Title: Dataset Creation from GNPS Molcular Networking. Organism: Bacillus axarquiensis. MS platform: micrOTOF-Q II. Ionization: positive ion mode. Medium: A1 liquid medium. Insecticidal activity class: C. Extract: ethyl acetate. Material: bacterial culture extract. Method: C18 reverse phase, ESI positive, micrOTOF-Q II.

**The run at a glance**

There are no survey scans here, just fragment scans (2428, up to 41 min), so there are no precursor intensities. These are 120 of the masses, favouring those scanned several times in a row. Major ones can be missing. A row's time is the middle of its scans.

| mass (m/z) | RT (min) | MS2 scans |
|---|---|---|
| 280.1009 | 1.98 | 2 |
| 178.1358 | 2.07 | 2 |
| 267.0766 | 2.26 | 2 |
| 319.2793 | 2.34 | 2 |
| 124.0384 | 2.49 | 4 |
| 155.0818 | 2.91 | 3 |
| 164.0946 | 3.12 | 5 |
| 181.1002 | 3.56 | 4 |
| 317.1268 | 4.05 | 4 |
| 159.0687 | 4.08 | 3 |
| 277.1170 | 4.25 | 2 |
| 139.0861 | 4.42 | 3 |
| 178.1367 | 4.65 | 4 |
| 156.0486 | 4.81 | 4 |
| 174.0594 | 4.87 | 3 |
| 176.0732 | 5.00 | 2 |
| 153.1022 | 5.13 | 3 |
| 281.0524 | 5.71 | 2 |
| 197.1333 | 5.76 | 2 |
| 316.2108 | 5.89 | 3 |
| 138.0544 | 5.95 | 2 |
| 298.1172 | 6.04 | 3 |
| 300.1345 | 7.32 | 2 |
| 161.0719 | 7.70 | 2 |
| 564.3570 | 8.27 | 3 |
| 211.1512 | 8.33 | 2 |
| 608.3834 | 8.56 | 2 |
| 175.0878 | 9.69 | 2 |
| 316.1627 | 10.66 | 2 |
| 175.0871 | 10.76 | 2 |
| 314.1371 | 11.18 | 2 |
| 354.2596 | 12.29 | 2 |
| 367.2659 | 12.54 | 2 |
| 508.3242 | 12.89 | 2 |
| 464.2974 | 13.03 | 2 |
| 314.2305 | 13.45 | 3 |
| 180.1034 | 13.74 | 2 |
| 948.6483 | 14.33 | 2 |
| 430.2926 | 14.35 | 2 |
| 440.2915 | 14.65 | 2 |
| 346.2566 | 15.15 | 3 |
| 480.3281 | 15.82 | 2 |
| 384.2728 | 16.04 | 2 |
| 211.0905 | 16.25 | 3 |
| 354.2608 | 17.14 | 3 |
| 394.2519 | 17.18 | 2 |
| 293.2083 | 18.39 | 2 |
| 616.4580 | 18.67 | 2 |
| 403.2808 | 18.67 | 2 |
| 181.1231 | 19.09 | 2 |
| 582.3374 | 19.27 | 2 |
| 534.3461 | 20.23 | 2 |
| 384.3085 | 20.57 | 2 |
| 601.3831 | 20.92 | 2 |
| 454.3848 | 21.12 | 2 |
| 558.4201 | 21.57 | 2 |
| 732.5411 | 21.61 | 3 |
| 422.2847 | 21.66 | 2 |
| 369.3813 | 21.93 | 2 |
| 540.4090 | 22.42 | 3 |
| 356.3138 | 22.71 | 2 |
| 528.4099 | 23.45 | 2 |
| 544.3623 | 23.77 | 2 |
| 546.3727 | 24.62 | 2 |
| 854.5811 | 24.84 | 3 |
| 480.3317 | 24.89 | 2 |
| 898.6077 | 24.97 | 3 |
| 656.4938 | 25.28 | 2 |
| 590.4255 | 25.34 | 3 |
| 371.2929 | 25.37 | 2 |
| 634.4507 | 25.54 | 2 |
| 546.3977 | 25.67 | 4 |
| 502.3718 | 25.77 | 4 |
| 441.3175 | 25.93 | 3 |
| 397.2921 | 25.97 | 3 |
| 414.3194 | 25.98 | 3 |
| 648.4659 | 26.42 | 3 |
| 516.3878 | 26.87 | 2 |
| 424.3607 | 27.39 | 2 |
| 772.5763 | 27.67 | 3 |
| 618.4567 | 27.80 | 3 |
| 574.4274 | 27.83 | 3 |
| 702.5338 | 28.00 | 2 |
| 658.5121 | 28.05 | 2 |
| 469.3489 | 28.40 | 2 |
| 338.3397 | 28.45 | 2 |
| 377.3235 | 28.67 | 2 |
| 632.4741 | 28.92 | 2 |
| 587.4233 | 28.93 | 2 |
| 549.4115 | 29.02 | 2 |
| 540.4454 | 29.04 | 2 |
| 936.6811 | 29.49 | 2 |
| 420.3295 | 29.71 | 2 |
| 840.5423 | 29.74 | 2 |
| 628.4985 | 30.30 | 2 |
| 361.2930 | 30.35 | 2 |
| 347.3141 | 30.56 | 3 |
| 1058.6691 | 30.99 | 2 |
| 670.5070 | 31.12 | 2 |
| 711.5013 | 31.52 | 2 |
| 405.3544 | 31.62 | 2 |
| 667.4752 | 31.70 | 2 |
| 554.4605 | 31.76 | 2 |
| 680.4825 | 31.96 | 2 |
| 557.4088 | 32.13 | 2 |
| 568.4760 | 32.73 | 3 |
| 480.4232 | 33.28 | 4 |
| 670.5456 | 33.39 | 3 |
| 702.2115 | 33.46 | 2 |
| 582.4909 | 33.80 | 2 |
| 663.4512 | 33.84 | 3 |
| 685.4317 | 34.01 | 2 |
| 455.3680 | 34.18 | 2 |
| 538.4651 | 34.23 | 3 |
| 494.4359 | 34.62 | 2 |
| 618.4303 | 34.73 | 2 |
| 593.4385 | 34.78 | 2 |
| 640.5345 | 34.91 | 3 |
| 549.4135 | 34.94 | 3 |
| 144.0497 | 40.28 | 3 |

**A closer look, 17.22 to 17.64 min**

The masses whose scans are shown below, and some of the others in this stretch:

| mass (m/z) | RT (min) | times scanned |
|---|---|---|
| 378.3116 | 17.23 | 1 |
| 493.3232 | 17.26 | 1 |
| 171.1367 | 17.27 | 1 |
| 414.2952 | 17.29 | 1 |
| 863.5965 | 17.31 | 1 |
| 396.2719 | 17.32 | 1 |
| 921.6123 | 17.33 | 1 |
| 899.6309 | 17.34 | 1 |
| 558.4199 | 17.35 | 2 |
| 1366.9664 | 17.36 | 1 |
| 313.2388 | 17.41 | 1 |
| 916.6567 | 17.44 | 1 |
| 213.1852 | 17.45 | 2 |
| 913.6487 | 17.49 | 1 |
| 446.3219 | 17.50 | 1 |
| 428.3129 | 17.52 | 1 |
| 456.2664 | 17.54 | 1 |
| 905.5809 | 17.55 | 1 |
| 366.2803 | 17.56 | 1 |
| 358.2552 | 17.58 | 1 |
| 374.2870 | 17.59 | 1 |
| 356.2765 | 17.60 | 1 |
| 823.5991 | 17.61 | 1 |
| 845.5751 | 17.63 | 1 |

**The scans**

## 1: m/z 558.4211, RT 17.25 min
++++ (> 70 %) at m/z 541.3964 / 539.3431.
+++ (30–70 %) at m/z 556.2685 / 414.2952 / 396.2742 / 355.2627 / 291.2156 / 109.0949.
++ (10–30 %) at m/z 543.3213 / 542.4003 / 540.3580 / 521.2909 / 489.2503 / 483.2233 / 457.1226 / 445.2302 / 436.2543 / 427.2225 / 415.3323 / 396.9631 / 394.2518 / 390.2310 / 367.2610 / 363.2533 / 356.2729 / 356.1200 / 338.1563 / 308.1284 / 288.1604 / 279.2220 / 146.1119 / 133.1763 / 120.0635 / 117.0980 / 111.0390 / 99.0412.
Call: Precursor loses NH3 to 541.3964. Fragments with one fitting formula: 120.0635 C4H10NO3+. Formula: undetermined. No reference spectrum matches.

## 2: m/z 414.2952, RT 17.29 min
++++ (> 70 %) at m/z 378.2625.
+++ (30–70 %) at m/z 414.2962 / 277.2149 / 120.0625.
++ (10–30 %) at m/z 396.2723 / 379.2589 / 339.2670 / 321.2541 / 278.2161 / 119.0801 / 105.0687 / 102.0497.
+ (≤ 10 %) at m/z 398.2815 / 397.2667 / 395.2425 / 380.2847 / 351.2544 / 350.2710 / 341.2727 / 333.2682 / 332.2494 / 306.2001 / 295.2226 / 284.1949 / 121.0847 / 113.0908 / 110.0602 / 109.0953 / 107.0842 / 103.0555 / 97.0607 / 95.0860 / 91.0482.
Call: Best ion formula, uncertain: C26H40NO3+. This scan alone may not settle the call. Much of the strong signal is not assigned to this ion.

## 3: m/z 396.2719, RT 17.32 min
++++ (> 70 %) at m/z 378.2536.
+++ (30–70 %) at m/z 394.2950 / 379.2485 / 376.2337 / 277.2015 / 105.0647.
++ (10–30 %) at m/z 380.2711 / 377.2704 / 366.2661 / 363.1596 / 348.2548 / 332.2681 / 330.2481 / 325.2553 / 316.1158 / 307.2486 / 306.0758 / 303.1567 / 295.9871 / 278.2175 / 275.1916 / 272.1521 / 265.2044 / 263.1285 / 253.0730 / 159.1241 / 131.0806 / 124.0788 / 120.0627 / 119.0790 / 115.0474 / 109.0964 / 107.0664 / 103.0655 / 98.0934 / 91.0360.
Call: Precursor loses NH3 to 379.2485. Formula: undetermined. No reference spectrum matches.

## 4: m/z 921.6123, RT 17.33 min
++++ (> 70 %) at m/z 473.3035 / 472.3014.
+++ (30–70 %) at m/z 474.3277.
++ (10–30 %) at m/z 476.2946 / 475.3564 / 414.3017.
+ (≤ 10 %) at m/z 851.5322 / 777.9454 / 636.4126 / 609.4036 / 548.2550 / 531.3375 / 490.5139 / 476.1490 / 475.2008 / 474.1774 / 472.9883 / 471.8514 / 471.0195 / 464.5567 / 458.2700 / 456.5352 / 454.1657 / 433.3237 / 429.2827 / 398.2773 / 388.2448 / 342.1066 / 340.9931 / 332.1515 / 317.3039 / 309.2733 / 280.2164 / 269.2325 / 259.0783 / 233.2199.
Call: Composition C52H86N2NaO10+; not identified further. This ion alone may not settle the call.
Peak formulas, by exact mass:
- 548.2550 = C30H39NNaO7+
- 317.3039 = C19H41O3+
- 309.2733 = C18H38NaO2+
- 233.2199 = C12H29N2O2+

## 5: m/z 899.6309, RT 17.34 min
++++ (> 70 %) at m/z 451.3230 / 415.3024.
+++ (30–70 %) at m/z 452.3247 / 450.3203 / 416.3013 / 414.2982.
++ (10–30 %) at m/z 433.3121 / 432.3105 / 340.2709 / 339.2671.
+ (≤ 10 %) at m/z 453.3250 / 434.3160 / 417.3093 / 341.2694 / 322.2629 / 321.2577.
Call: Composition C52H87N2O10+; not identified further.
Peak formulas, by exact mass:
- 450.3203 = C26H44NO5+
- 432.3105 = C26H42NO4+
- 415.3024 = C23H43O6+
- 414.2982 = C26H40NO3+
- 339.2671 = C24H35O+
- 321.2577 = C24H33+

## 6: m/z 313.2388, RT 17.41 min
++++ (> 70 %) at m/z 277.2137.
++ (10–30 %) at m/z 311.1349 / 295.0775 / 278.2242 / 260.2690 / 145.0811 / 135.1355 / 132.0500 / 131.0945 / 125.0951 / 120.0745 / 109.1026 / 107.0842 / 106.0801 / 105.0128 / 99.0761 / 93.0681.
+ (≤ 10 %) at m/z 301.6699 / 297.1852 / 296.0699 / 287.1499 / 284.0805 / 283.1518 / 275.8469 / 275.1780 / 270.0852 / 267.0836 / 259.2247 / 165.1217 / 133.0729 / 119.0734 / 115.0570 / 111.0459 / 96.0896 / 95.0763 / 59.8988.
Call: Candidate ion formulas, none certain: C18H33O4+, score 0.09. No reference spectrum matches.

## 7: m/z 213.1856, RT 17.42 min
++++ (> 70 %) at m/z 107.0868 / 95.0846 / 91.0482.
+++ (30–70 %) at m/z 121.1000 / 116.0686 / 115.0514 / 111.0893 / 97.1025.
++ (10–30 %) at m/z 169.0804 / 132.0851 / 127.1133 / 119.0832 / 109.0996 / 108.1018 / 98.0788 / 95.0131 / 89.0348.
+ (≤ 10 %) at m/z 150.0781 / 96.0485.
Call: Fragments with one fitting formula: 97.1025 C7H13+. Formula: undetermined. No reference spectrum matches.

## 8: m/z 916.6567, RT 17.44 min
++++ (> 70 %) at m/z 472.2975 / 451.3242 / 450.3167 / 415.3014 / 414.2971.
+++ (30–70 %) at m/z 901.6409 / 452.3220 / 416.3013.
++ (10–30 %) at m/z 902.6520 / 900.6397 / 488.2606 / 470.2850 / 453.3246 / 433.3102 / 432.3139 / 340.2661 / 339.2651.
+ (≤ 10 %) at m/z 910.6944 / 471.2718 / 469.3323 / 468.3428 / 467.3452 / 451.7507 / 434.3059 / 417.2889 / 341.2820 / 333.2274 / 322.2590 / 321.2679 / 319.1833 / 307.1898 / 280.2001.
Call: Best ion formula, uncertain: C52H90N3O10+. This ion alone may not settle the call.
Peak formulas, by exact mass:
- 451.3242 = C23H47O8+
- 322.2590 = C16H36NO5+

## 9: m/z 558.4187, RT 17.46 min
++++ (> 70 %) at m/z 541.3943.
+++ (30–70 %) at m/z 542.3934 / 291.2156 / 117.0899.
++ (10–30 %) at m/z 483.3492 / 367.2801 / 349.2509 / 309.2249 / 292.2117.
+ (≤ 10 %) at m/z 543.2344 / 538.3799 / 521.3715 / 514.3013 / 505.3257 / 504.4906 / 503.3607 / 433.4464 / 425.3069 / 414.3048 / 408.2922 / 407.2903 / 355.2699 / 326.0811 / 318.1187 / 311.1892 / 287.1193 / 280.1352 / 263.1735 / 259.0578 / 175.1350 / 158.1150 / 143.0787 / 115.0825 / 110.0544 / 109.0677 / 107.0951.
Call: Precursor loses NH3 to 541.3943. Candidate ion formulas, none certain: C33H56N3O4+, score 0.24. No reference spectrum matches.

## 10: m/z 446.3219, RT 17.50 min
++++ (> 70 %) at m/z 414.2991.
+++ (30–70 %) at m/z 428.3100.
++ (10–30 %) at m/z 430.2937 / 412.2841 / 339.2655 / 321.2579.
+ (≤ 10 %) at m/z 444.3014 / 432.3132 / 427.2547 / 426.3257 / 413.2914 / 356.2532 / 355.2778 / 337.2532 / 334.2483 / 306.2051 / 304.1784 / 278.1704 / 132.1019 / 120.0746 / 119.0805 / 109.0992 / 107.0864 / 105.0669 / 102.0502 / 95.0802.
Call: Best ion formula, uncertain: C27H44NO4+.
Peak formulas, by exact mass:
- 430.2937 = C26H40NO4+ (CH4 lost)
- 428.3100 = C27H42NO3+ (H2O lost)
- 414.2991 = C26H40NO3+ (CH4O lost)
- 412.2841 = C26H38NO3+
- 339.2655 = C24H35O+
- 321.2579 = C24H33+
- 306.2051 = C18H28NO3+
- 109.0992 = C8H13+
- 107.0864 = C8H11+

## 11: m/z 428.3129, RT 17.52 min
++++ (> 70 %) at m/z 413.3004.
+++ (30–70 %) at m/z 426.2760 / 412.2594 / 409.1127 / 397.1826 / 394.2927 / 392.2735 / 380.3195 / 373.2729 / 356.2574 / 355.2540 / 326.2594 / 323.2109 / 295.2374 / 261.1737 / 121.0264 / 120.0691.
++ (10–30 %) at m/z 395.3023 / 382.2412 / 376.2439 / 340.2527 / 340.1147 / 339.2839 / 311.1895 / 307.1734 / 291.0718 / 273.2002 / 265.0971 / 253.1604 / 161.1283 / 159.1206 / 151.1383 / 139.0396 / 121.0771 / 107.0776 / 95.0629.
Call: Best ion formula, uncertain: C27H42NO3+. This ion alone may not settle the call. Much of the strong signal is not assigned to this ion.

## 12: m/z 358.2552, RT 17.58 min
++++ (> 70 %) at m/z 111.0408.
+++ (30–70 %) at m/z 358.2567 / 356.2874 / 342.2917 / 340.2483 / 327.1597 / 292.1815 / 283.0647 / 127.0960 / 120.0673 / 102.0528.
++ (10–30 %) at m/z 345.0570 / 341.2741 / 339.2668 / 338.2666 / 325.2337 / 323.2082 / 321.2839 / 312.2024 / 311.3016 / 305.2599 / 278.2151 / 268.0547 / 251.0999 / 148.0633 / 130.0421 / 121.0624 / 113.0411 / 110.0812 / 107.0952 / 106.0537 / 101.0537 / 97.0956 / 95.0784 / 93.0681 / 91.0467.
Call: Best ion formula, uncertain: C19H36NO5+. This scan alone may not settle the call. Much of the strong signal is not assigned to this ion.

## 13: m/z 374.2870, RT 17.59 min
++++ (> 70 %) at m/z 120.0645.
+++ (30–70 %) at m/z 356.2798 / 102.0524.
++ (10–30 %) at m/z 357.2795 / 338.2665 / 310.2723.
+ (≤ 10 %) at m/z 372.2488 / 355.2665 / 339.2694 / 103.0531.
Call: C20H40NO5+; most likely C20H39NO5 as [M+H]+. No structure assigned.
Peak formulas, by exact mass:
- 356.2798 = C20H38NO4+ (H2O lost)
- 338.2665 = C20H36NO3+ (2 H2O lost)
- 310.2723 = C19H36NO2+ (CH2O2 + H2O lost)
- 120.0645 = C4H10NO3+

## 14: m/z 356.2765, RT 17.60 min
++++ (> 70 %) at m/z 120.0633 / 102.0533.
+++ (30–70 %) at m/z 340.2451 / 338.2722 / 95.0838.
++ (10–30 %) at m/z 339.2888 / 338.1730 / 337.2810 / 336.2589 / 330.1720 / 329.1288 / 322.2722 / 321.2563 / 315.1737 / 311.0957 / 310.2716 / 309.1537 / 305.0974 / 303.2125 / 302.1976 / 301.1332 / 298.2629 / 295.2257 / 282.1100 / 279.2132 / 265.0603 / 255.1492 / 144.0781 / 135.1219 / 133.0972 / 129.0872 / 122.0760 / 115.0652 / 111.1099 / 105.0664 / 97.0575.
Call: Best ion formula, uncertain: C20H38NO4+.

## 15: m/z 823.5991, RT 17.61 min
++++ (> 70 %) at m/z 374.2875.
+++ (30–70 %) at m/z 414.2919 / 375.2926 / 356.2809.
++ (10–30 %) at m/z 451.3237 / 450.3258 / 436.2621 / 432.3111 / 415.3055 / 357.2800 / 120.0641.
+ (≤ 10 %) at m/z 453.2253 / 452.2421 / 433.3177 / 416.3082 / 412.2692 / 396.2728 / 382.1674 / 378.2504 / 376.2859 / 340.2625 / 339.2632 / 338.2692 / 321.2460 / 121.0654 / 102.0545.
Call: Fragments with one fitting formula: 120.0641 C4H10NO3+, 102.0545 C4H8NO2+. Formula: undetermined. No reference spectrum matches.

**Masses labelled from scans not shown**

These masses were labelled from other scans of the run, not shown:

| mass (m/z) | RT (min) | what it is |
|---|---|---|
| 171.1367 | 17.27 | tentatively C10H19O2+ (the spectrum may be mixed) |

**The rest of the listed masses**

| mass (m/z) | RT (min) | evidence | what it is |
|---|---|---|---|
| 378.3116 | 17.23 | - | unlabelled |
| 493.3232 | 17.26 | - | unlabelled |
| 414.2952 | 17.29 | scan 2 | tentatively C26H40NO3+ (the spectrum may be mixed) |
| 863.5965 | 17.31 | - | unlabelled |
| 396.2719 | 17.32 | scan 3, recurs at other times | unlabelled (perhaps background, or a peak's tail) |
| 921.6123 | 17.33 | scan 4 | probably C52H86N2NaO10+ |
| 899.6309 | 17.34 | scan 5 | C52H87N2O10+ |
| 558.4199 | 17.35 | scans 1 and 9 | unlabelled |
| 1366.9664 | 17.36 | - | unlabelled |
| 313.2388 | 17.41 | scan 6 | unlabelled |
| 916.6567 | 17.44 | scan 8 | tentatively C52H90N3O10+ |
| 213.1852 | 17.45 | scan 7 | unlabelled |
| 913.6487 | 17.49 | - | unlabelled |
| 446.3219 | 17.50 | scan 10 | tentatively C27H44NO4+ |
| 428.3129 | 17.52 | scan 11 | tentatively C27H42NO3+ (the spectrum may be mixed) |
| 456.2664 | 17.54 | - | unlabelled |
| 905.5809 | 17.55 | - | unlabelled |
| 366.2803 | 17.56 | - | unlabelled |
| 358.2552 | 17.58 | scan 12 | tentatively C19H36NO5+ (the spectrum may be mixed) |
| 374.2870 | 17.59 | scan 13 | probably C20H39NO5 [M+H]+ |
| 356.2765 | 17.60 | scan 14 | tentatively C20H38NO4+ |
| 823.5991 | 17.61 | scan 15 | unlabelled |
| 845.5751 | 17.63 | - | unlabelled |